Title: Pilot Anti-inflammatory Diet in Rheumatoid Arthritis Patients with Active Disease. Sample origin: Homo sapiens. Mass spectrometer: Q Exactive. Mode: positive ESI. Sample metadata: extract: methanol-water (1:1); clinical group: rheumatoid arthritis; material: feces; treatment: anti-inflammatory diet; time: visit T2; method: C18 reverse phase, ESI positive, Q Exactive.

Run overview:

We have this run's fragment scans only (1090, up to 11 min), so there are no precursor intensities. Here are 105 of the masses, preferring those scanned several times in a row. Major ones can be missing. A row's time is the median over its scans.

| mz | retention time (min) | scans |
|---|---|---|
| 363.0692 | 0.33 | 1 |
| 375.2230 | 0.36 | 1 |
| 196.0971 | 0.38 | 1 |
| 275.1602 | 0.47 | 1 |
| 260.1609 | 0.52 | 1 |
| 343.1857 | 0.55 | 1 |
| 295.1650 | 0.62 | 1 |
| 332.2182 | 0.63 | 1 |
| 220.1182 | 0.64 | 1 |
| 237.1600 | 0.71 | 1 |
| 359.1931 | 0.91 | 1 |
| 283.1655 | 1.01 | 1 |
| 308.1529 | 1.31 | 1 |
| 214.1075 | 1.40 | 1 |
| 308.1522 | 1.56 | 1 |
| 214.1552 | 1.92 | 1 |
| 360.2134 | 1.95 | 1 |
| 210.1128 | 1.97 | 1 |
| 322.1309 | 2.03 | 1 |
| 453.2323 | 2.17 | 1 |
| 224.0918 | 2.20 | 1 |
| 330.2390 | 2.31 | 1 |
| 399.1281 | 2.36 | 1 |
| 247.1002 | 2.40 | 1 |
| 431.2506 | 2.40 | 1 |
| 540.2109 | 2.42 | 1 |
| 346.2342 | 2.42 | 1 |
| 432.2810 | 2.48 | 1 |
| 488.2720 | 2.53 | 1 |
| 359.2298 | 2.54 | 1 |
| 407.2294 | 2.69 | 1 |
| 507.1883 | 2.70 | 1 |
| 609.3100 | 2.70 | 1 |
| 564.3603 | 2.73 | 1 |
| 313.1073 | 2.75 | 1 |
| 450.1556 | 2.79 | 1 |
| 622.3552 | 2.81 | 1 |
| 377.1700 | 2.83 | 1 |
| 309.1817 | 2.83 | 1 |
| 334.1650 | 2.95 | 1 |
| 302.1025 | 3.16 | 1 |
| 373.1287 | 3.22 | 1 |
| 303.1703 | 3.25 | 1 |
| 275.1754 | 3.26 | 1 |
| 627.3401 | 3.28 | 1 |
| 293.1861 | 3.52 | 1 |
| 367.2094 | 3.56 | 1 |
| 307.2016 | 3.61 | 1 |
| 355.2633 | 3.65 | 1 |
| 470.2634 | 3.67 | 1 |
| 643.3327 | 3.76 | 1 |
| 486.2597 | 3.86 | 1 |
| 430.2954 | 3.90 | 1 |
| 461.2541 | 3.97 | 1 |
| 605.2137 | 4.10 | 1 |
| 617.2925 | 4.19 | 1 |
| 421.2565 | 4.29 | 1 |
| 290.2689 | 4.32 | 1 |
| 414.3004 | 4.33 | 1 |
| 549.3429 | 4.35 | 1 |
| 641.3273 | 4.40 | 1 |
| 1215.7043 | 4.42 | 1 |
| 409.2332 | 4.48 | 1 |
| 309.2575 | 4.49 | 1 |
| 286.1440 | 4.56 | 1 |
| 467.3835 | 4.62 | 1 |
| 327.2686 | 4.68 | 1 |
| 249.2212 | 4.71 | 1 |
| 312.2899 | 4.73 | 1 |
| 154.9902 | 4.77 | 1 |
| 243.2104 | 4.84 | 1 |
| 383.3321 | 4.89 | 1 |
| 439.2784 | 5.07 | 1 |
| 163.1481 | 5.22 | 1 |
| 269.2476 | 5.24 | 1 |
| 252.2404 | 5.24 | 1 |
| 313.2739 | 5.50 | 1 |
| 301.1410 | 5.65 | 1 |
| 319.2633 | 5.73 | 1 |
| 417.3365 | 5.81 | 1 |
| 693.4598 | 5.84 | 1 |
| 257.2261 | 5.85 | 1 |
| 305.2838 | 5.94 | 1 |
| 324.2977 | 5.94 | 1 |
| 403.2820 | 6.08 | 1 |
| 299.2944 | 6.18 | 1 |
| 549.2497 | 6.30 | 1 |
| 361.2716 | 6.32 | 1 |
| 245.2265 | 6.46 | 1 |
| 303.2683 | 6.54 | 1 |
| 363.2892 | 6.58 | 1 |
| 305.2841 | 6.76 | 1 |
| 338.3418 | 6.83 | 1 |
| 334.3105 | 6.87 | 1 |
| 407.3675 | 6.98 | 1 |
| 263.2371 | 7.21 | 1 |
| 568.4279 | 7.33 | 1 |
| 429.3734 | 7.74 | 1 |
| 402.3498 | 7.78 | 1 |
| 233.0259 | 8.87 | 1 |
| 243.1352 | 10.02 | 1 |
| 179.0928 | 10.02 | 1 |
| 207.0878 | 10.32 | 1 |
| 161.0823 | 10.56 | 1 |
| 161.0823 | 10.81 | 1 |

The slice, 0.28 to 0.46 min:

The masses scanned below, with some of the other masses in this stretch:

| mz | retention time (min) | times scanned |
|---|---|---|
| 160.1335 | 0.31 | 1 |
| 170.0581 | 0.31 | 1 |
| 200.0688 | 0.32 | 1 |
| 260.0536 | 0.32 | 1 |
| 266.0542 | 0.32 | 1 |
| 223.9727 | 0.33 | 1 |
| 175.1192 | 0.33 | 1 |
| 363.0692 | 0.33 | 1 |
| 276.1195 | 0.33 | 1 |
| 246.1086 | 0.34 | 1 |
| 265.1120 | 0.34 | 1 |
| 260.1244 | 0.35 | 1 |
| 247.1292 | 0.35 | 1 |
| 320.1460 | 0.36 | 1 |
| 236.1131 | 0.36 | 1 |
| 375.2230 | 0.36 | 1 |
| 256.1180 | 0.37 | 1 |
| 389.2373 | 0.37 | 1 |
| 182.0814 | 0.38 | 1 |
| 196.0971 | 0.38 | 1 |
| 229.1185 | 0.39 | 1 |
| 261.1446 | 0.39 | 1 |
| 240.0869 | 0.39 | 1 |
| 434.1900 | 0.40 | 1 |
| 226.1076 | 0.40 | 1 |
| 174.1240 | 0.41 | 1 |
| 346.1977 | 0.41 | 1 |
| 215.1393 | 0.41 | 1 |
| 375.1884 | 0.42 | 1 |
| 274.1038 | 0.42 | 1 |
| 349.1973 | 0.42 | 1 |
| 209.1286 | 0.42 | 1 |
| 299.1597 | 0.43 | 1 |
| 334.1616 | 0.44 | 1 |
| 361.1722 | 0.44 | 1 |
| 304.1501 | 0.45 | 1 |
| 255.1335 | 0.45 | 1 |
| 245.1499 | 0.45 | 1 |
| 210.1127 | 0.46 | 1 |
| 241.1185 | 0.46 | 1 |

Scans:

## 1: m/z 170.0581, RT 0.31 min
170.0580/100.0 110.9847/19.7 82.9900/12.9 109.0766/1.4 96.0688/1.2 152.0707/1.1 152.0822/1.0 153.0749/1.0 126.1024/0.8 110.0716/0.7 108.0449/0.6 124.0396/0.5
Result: Neutral losses: C3H9N to 110.9847. Formula candidates: C4H13NO4P+ 0.43.

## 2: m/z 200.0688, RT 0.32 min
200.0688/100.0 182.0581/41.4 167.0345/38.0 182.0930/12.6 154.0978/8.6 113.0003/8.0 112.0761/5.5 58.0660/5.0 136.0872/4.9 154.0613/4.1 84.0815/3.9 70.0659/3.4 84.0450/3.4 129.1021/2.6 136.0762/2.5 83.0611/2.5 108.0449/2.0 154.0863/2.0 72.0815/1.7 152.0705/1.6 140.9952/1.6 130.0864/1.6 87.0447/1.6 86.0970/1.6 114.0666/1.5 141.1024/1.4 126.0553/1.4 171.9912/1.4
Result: Neutral losses: H2O to 182.0581. Fragments with one fitting formula: 136.0872 C7H10N3+, 136.0762 C8H10NO+, 112.0761 C6H10NO+, 84.0450 C4H6NO+, 83.0611 C4H7N2+, 70.0659 C4H8N+.

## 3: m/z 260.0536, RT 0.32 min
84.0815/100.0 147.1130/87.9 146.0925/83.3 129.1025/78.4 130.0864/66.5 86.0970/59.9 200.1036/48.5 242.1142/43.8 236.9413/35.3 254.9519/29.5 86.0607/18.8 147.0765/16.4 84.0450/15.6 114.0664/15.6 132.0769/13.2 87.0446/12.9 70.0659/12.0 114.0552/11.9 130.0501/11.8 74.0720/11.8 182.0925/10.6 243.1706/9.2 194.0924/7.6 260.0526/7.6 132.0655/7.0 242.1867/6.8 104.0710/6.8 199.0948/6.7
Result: Fragments with one fitting formula: 132.0655 C5H10NO3+, 130.0501 C5H8NO3+, 114.0664 C4H8N3O+, 114.0552 C5H8NO2+, 104.0710 C4H10NO2+, 87.0446 C4H7O2+, 86.0607 C4H8NO+, 84.0450 C4H6NO+, 74.0720 C2H8N3+, 70.0659 C4H8N+. Often a marker: 84.0450 (glutamate or glutamine fragment); isomers are possible.

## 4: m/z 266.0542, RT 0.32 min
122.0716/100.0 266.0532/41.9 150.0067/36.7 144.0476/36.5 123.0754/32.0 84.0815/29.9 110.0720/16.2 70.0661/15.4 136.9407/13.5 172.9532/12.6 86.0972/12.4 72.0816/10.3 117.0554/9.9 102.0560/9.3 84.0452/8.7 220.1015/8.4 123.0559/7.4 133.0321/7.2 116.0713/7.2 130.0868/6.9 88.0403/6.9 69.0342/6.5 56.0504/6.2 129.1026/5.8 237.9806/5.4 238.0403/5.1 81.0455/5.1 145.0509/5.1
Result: Fragments with one fitting formula: 130.0868 C6H12NO2+, 129.1026 C6H13N2O+, 123.0559 C6H7N2O+, 122.0716 C6H8N3+, 117.0554 C5H9O3+, 116.0713 C5H10NO2+, 86.0972 C5H12N+, 84.0815 C5H10N+, 81.0455 C4H5N2+, 69.0342 C4H5O+. Often a marker: 84.0815 (lysine or pipecolate immonium); isomers are possible.

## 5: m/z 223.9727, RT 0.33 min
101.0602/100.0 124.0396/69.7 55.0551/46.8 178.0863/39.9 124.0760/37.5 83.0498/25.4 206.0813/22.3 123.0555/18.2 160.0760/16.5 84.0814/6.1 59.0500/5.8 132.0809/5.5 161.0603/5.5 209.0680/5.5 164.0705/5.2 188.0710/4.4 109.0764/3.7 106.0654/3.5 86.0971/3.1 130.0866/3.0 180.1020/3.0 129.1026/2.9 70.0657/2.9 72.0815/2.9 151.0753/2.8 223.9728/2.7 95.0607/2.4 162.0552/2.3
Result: No confident match or formula.

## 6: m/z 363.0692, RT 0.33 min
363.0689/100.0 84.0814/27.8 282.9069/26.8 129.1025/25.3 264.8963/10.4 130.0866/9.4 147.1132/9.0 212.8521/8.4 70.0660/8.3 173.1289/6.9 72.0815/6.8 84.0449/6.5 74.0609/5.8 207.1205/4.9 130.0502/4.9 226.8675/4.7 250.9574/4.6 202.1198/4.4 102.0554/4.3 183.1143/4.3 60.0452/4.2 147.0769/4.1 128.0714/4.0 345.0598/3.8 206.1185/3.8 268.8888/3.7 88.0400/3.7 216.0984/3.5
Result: Neutral losses: H2O to 345.0598. Fragments with one fitting formula: 147.1132 C6H15N2O2+, 147.0769 C5H11N2O3+, 130.0866 C6H12NO2+, 130.0502 C5H8NO3+, 129.1025 C6H13N2O+, 128.0714 C6H10NO2+, 102.0554 C4H8NO2+, 88.0400 C3H6NO2+, 84.0814 C5H10N+, 84.0449 C4H6NO+, 72.0815 C4H10N+. Often a marker: 84.0814 (lysine or pipecolate immonium), 84.0449 (glutamate or glutamine fragment); isomers are possible.

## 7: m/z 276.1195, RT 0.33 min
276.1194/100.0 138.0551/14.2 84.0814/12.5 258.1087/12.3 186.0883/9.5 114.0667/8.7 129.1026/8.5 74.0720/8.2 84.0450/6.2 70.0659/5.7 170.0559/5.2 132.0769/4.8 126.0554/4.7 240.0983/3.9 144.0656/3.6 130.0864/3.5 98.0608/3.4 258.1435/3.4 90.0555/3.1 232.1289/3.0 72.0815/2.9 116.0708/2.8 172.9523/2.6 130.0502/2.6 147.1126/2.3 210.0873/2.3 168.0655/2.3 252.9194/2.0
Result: Best ion formula, uncertain: C10H18N3O6+. Likely class: Carboxylic acids and derivatives.
Assigned peaks:
m/z 70.0659 C4H8N+
m/z 72.0815 C4H10N+
m/z 84.0450 C4H6NO+
m/z 84.0814 C5H10N+
m/z 90.0555 C3H8NO2+
m/z 98.0608 C5H8NO+
m/z 114.0667 C4H8N3O+
m/z 126.0554 C6H8NO2+
m/z 129.1026 C6H13N2O+
m/z 130.0502 C5H8NO3+
m/z 130.0864 C6H12NO2+
m/z 132.0769 C4H10N3O2+
m/z 138.0551 C7H8NO2+
m/z 144.0656 C6H10NO3+
m/z 147.1126 C6H15N2O2+
m/z 168.0655 C8H10NO3+
m/z 170.0559 C6H8N3O3+
m/z 186.0883 C7H12N3O3+ (C3H6O3 lost)
m/z 210.0873 C9H12N3O3+
m/z 232.1289 C9H18N3O4+ (CO2 lost)
m/z 240.0983 C10H14N3O4+ (2 H2O lost)
m/z 258.1087 C10H16N3O5+ (H2O lost)
m/z 276.1194 precursor

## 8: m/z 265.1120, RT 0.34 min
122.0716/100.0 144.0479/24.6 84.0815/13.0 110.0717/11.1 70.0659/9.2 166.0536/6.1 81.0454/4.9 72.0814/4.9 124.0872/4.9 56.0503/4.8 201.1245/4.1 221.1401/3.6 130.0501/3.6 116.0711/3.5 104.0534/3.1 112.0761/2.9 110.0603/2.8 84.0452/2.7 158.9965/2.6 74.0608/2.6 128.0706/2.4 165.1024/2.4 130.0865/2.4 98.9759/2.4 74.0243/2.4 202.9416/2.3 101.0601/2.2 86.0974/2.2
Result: Ion formula C12H17N4OS+; adduct and structure open. Likely class: Diazines.
Assigned peaks:
m/z 56.0503 C3H6N+
m/z 70.0659 C4H8N+
m/z 72.0814 C4H10N+
m/z 81.0454 C4H5N2+
m/z 84.0815 C5H10N+
m/z 110.0717 C5H8N3+
m/z 122.0716 C6H8N3+
m/z 124.0872 C6H10N3+
m/z 144.0479 C6H10NOS+

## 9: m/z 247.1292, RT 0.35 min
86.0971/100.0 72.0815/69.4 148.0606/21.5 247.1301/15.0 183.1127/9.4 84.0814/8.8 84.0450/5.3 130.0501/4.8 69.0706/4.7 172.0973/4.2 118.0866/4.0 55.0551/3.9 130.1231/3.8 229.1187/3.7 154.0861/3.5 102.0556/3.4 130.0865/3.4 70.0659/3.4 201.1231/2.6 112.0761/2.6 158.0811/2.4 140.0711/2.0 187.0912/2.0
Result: [M+H]+ of C10H18N2O5; probably Val-Glu, CC(C)C(N)C(=O)NC(CCC(=O)O)C(=O)O or a near isomer. Likely class: Carboxylic acids and derivatives.
Assigned peaks:
m/z 69.0706 C5H9+
m/z 72.0815 C4H10N+
m/z 84.0450 C4H6NO+
m/z 84.0814 C5H10N+
m/z 86.0971 C5H12N+
m/z 118.0866 C5H12NO2+
m/z 130.0501 C5H8NO3+
m/z 148.0606 C5H10NO4+ (C5H9NO lost)
m/z 172.0973 C8H14NO3+ (C2H5NO2 lost)
m/z 183.1127 C9H15N2O2+ (CH2O2 + H2O lost)
m/z 247.1301 precursor

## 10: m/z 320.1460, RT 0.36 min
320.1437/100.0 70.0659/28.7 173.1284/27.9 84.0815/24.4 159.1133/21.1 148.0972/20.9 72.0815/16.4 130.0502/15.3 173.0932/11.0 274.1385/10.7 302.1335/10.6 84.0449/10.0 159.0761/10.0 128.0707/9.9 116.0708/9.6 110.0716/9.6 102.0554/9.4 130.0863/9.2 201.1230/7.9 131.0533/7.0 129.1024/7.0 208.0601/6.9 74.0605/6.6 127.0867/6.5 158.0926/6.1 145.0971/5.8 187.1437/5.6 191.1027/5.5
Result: Neutral losses: C5H7NO3 to 191.1027, C6H10O5 to 158.0926. Fragments with one fitting formula: 159.1133 C7H15N2O2+, 158.0926 C6H12N3O2+, 148.0972 C6H14NO3+, 145.0971 C6H13N2O2+, 130.0863 C6H12NO2+, 130.0502 C5H8NO3+, 129.1024 C6H13N2O+, 128.0707 C6H10NO2+, 127.0867 C6H11N2O+, 116.0708 C5H10NO2+, 110.0716 C5H8N3+, 102.0554 C4H8NO2+, 84.0815 C5H10N+, 84.0449 C4H6NO+, 74.0605 C3H8NO+, 72.0815 C4H10N+. Often a marker: 110.0716 (histidine immonium), 84.0815 (lysine or pipecolate immonium), 84.0449 (glutamate or glutamine fragment); isomers are possible.

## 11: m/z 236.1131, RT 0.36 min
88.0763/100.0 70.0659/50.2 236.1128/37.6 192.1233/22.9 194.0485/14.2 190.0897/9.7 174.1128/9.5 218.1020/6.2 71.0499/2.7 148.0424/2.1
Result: Ion formula C9H18NO6+; adduct and structure open.
Assigned peaks:
m/z 70.0659 C4H8N+
m/z 88.0763 C4H10NO+
m/z 174.1128 C8H16NO3+ (CH2O3 lost)
m/z 192.1233 C8H18NO4+ (CO2 lost)
m/z 218.1020 C9H16NO5+ (H2O lost)
m/z 236.1128 precursor

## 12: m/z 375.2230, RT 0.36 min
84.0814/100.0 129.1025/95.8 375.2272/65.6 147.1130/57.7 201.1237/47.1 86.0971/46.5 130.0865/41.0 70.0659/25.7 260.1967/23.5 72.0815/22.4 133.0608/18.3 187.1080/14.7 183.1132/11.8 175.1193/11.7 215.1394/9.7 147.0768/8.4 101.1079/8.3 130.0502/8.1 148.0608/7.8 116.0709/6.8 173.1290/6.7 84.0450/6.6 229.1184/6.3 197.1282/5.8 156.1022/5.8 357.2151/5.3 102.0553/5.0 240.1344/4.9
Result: Formula candidates: C16H31N4O6+ 0.83. Top candidate: [M+H]+ of C16H30N4O6. Assuming C16H31N4O6+: assigned product ions: 357.2151 C16H29N4O5+, 260.1967 C12H26N3O3+, 240.1344 C11H18N3O3+, 229.1184 C10H17N2O4+, 215.1394 C10H19N2O3+, 201.1237 C9H17N2O3+, 197.1282 C10H17N2O2+, 187.1080 C8H15N2O3+, 183.1132 C9H15N2O2+, 175.1193 C6H15N4O2+, 173.1290 C8H17N2O2+, 156.1022 C8H14NO2+, 148.0608 C5H10NO4+, 147.1130 C6H15N2O2+, 147.0768 C5H11N2O3+, 133.0608 C4H9N2O3+, 130.0865 C6H12NO2+, 130.0502 C5H8NO3+, 129.1025 C6H13N2O+, 116.0709 C5H10NO2+, 102.0553 C4H8NO2+, 101.1079 C5H13N2+, 86.0971 C5H12N+, 84.0814 C5H10N+, 84.0450 C4H6NO+, 72.0815 C4H10N+, 70.0659 C4H8N+. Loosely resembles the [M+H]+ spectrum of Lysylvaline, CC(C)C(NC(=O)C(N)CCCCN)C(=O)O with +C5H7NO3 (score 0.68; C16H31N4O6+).

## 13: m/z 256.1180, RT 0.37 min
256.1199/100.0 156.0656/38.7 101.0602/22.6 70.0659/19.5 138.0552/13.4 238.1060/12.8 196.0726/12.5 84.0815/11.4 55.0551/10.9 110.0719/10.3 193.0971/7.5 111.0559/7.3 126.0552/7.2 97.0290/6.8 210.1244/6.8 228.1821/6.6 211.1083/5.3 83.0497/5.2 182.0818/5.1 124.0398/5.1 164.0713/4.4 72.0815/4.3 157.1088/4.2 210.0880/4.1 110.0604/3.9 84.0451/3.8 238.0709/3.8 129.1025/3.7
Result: Likely formula C12H17NO5 ([M+H]+, ion C12H18NO5+).
Assigned peaks:
m/z 55.0551 C4H7+
m/z 70.0659 C4H8N+
m/z 72.0815 C4H10N+
m/z 83.0497 C5H7O+
m/z 84.0451 C4H6NO+
m/z 84.0815 C5H10N+
m/z 97.0290 C5H5O2+
m/z 101.0602 C5H9O2+
m/z 110.0604 C6H8NO+
m/z 124.0398 C6H6NO2+
m/z 126.0552 C6H8NO2+
m/z 138.0552 C7H8NO2+
m/z 156.0656 C7H10NO3+
m/z 164.0713 C9H10NO2+ (C3H8O3 lost)
m/z 182.0818 C9H12NO3+ (C3H6O2 lost)
m/z 196.0726 C10H12O4+•
m/z 256.1199 precursor

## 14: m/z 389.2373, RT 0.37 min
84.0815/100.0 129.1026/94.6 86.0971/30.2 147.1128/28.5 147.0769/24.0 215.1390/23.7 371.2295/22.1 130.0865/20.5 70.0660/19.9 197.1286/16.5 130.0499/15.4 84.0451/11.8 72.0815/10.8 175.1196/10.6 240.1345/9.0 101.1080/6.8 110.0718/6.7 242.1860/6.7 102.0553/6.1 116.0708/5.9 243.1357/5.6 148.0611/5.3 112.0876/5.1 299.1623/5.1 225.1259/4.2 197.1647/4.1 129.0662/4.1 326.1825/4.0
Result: Fragments with one fitting formula: 148.0611 C5H10NO4+, 147.1128 C6H15N2O2+, 147.0769 C5H11N2O3+, 130.0865 C6H12NO2+, 130.0499 C5H8NO3+, 129.1026 C6H13N2O+, 116.0708 C5H10NO2+, 112.0876 C5H10N3+, 110.0718 C5H8N3+, 102.0553 C4H8NO2+, 101.1080 C5H13N2+, 86.0971 C5H12N+, 84.0815 C5H10N+, 84.0451 C4H6NO+, 72.0815 C4H10N+. Often a marker: 86.0971 (leucine or isoleucine immonium), 84.0815 (lysine or pipecolate immonium); isomers are possible.

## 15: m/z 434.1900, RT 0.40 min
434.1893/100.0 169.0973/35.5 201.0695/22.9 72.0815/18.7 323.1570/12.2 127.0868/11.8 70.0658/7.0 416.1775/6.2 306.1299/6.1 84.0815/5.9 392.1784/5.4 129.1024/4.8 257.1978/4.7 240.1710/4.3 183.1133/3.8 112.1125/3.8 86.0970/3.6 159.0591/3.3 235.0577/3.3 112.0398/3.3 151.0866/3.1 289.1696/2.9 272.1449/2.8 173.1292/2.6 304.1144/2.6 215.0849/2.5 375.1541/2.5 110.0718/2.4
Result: Likely formula C17H31N5O4S2 ([M+H]+, ion C17H32N5O4S2+). Likely class: Carboxylic acids and derivatives.
Assigned peaks:
m/z 70.0658 C4H8N+
m/z 72.0815 C4H10N+
m/z 84.0815 C5H10N+
m/z 86.0970 C5H12N+
m/z 110.0718 C5H8N3+
m/z 112.0398 C5H6NO2+
m/z 112.1125 C7H14N+
m/z 127.0868 C6H11N2O+
m/z 129.1024 C6H13N2O+
m/z 151.0866 C8H11N2O+
m/z 159.0591 C6H11N2OS+
m/z 169.0973 C8H13N2O2+
m/z 173.1292 C8H17N2O2+
m/z 183.1133 C9H15N2O2+
m/z 215.0849 C9H15N2O2S+
m/z 240.1710 C12H22N3O2+
m/z 257.1978 C12H25N4O2+
m/z 289.1696 C12H25N4O2S+
m/z 304.1144 C12H22N3O2S2+
m/z 323.1570 C12H27N4O2S2+
m/z 392.1784 C15H30N5O3S2+ (C2H2O lost)
m/z 434.1893 precursor

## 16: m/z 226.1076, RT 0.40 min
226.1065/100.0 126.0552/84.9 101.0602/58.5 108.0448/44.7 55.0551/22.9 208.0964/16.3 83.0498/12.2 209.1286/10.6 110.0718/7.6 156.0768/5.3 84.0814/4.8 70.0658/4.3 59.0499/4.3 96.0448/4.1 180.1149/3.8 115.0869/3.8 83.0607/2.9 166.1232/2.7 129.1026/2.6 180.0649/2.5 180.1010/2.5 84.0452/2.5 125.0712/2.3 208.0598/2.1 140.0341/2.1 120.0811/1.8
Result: Likely formula C11H15NO4 ([M+H]+, ion C11H16NO4+).
Assigned peaks:
m/z 55.0551 C4H7+
m/z 59.0499 C3H7O+
m/z 70.0658 C4H8N+
m/z 83.0498 C5H7O+
m/z 84.0814 C5H10N+
m/z 96.0448 C5H6NO+
m/z 101.0602 C5H9O2+
m/z 108.0448 C6H6NO+
m/z 126.0552 C6H8NO2+
m/z 208.0964 C11H14NO3+ (H2O lost)
m/z 226.1065 precursor

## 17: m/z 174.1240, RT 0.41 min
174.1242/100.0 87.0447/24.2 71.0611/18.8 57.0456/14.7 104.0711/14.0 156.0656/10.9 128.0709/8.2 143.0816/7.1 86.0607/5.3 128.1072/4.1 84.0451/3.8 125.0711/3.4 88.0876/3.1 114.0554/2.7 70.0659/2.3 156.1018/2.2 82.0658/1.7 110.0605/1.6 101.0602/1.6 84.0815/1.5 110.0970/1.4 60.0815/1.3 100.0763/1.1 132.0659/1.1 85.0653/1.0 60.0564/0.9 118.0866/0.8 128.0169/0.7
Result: Likely formula C7H15N3O2 ([M+H]+, ion C7H16N3O2+). Likely class: Carboxylic acids and derivatives.
Assigned peaks:
m/z 57.0456 C2H5N2+
m/z 60.0815 C3H10N+
m/z 70.0659 C4H8N+
m/z 71.0611 C3H7N2+
m/z 82.0658 C5H8N+ (C2H8N2O2 lost)
m/z 84.0451 C4H6NO+ (C3H10N2O lost)
m/z 84.0815 C5H10N+ (C2H6N2O2 lost)
m/z 85.0653 C5H9O+ (C2H7N3O lost)
m/z 86.0607 C4H8NO+ (C3H8N2O lost)
m/z 87.0447 C4H7O2+ (C3H9N3 lost)
m/z 88.0876 C3H10N3+ (C4H6O2 lost)
m/z 100.0763 C5H10NO+ (C2H6N2O lost)
m/z 101.0602 C5H9O2+ (C2H7N3 lost)
m/z 104.0711 C4H10NO2+ (C3H6N2 lost)
m/z 110.0605 C6H8NO+
m/z 114.0554 C5H8NO2+ (C2H8N2 lost)
m/z 125.0711 C6H9N2O+
m/z 128.0709 C6H10NO2+ (CH6N2 lost)
m/z 143.0816 C6H11N2O2+ (CH5N lost)
m/z 174.1242 precursor
Possible structures for C7H15N3O2 [M+H]+ (probability):
CN=C(NC)NCCCC(=O)O (in silico), p=22%
not listed, p=78%

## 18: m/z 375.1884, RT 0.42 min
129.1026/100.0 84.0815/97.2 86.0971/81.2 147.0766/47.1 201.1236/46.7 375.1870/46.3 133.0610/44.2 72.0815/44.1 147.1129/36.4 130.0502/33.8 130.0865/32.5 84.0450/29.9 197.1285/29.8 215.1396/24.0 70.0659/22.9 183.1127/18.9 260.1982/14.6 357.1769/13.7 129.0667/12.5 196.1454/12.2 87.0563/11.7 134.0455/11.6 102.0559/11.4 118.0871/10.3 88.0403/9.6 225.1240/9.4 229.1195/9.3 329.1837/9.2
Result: Tentatively Asp-Leu-Gln, CC(C)CC(NC(=O)C(N)CC(=O)O)C(=O)NC(CCC(N)=O)C(=O)O or a related isomer (C15H26N4O7, [M+H]+).
Assigned peaks:
m/z 70.0659 C4H8N+
m/z 72.0815 C4H10N+
m/z 84.0450 C4H6NO+
m/z 84.0815 C5H10N+
m/z 86.0971 C5H12N+
m/z 87.0563 C3H7N2O+
m/z 88.0403 C3H6NO2+
m/z 102.0559 C4H8NO2+
m/z 118.0871 C5H12NO2+
m/z 129.0667 C5H9N2O2+
m/z 129.1026 C6H13N2O+
m/z 130.0502 C5H8NO3+
m/z 130.0865 C6H12NO2+
m/z 133.0610 C4H9N2O3+
m/z 134.0455 C4H8NO4+
m/z 147.0766 C5H11N2O3+
m/z 147.1129 C6H15N2O2+
m/z 183.1127 C9H15N2O2+
m/z 196.1454 C10H18N3O+
m/z 197.1285 C10H17N2O2+
m/z 201.1236 C9H17N2O3+
m/z 215.1396 C10H19N2O3+
m/z 225.1240 C11H17N2O3+
m/z 229.1195 C10H17N2O4+
m/z 260.1982 C12H26N3O3+
m/z 329.1837 C14H25N4O5+ (CH2O2 lost)
m/z 357.1769 C15H25N4O6+ (H2O lost)
m/z 375.1870 precursor

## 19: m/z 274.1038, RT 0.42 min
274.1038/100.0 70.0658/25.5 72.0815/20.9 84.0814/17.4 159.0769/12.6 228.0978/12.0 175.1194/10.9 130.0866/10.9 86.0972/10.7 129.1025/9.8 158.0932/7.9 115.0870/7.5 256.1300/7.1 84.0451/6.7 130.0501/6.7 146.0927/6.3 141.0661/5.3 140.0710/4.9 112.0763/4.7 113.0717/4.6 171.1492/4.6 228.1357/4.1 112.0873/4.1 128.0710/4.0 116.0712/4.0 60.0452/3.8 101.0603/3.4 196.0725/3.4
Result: Best ion formula, uncertain: C10H16N3O6+. This scan alone may not settle the call.
Assigned peaks:
m/z 60.0452 C2H6NO+
m/z 70.0658 C4H8N+
m/z 72.0815 C4H10N+
m/z 84.0451 C4H6NO+
m/z 84.0814 C5H10N+
m/z 86.0972 C5H12N+
m/z 101.0603 C5H9O2+
m/z 112.0763 C6H10NO+
m/z 112.0873 C5H10N3+
m/z 113.0717 C5H9N2O+
m/z 115.0870 C5H11N2O+
m/z 116.0712 C5H10NO2+
m/z 128.0710 C6H10NO2+
m/z 129.1025 C6H13N2O+
m/z 130.0501 C5H8NO3+
m/z 130.0866 C6H12NO2+
m/z 140.0710 C7H10NO2+
m/z 141.0661 C6H9N2O2+
m/z 146.0927 C5H12N3O2+
m/z 158.0932 C6H12N3O2+
m/z 159.0769 C6H11N2O3+
m/z 196.0725 C8H10N3O3+ (C2H6O3 lost)
m/z 228.0978 C9H14N3O4+ (CH2O2 lost)
m/z 274.1038 precursor

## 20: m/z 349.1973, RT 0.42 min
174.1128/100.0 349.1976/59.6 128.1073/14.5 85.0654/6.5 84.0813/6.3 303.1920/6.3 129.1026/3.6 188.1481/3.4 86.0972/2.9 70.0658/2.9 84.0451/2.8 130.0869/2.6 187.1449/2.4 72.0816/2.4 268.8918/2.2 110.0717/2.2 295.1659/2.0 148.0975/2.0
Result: Likely formula C15H28N2O7 ([M+H]+, ion C15H29N2O7+). Likely class: Carboxylic acids and derivatives.
Assigned peaks:
m/z 84.0813 C5H10N+
m/z 85.0654 C5H9O+
m/z 128.1073 C7H14NO+
m/z 174.1128 C8H16NO3+
m/z 303.1920 C14H27N2O5+ (CH2O2 lost)
m/z 349.1976 precursor

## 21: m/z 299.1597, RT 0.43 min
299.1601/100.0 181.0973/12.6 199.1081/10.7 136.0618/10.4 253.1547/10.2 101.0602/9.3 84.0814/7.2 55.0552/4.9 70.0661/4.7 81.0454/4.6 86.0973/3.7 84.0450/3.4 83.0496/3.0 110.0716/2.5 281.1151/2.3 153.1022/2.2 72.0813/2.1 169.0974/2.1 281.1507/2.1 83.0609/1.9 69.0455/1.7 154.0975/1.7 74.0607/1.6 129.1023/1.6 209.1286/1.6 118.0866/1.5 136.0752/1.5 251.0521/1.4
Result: Best ion formula, uncertain: C14H23N2O5+. This scan alone may not settle the call.
Assigned peaks:
m/z 55.0552 C4H7+
m/z 69.0455 C3H5N2+
m/z 70.0661 C4H8N+
m/z 72.0813 C4H10N+
m/z 74.0607 C3H8NO+
m/z 81.0454 C4H5N2+
m/z 83.0496 C5H7O+
m/z 83.0609 C4H7N2+
m/z 84.0450 C4H6NO+
m/z 84.0814 C5H10N+
m/z 86.0973 C5H12N+
m/z 101.0602 C5H9O2+
m/z 118.0866 C5H12NO2+
m/z 129.1023 C6H13N2O+
m/z 136.0752 C8H10NO+
m/z 153.1022 C8H13N2O+
m/z 169.0974 C8H13N2O2+
m/z 181.0973 C9H13N2O2+
m/z 199.1081 C9H15N2O3+
m/z 209.1286 C11H17N2O2+ (C3H6O3 lost)
m/z 253.1547 C13H21N2O3+ (CH2O2 lost)
m/z 281.1507 C14H21N2O4+ (H2O lost)
m/z 299.1601 precursor

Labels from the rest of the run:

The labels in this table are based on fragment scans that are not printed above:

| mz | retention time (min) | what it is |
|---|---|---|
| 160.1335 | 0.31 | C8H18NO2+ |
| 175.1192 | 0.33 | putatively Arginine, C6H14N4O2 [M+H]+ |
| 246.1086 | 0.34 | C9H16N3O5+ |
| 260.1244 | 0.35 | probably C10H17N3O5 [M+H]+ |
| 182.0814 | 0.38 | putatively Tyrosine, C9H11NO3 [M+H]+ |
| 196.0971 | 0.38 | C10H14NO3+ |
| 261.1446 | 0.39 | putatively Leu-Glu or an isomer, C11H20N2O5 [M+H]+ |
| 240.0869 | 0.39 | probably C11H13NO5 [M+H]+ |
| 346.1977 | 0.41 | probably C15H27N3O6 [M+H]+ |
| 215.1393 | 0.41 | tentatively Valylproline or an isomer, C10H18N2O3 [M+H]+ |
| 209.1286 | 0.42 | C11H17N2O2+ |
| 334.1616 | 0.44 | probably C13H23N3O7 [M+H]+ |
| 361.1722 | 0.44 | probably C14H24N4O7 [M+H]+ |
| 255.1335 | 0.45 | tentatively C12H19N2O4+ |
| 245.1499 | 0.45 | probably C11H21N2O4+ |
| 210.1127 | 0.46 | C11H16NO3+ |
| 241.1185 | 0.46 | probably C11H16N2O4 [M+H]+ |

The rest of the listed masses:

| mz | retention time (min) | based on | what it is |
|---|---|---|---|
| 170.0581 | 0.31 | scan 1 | unknown |
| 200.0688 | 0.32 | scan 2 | unknown |
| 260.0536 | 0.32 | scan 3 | unknown |
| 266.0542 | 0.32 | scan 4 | unknown |
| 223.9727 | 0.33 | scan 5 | unknown |
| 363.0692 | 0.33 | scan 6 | unknown |
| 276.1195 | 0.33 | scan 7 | tentatively C10H18N3O6+ |
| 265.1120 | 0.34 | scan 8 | C12H17N4OS+ |
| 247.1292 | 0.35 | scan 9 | likely Val-Glu or an isomer, C10H18N2O5 [M+H]+ |
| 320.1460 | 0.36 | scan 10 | unknown |
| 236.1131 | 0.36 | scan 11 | C9H18NO6+ |
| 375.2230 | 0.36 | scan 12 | unknown |
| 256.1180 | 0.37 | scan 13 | probably C12H17NO5 [M+H]+ |
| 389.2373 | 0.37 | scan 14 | unknown |
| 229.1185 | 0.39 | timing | probably [M+H-H2O]+ of the molecule that gives 247.1292 (likely Val-Glu or an isomer) |
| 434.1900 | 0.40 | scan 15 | probably C17H31N5O4S2 [M+H]+ |
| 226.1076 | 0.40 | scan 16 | probably C11H15NO4 [M+H]+ |
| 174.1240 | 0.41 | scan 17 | probably C7H15N3O2 [M+H]+ |
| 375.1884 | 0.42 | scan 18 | tentatively Asp-Leu-Gln or an isomer, C15H26N4O7 [M+H]+ |
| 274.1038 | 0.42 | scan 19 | tentatively C10H16N3O6+ |
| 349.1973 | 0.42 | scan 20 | probably C15H28N2O7 [M+H]+ |
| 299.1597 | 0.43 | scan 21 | tentatively C14H23N2O5+ |
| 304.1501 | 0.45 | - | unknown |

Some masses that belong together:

- At 0.35 min, 2 masses probably come from one molecule, likely Val-Glu or an isomer (C10H18N2O5): 247.1292 [M+H]+ and 229.1185 [M+H-H2O]+.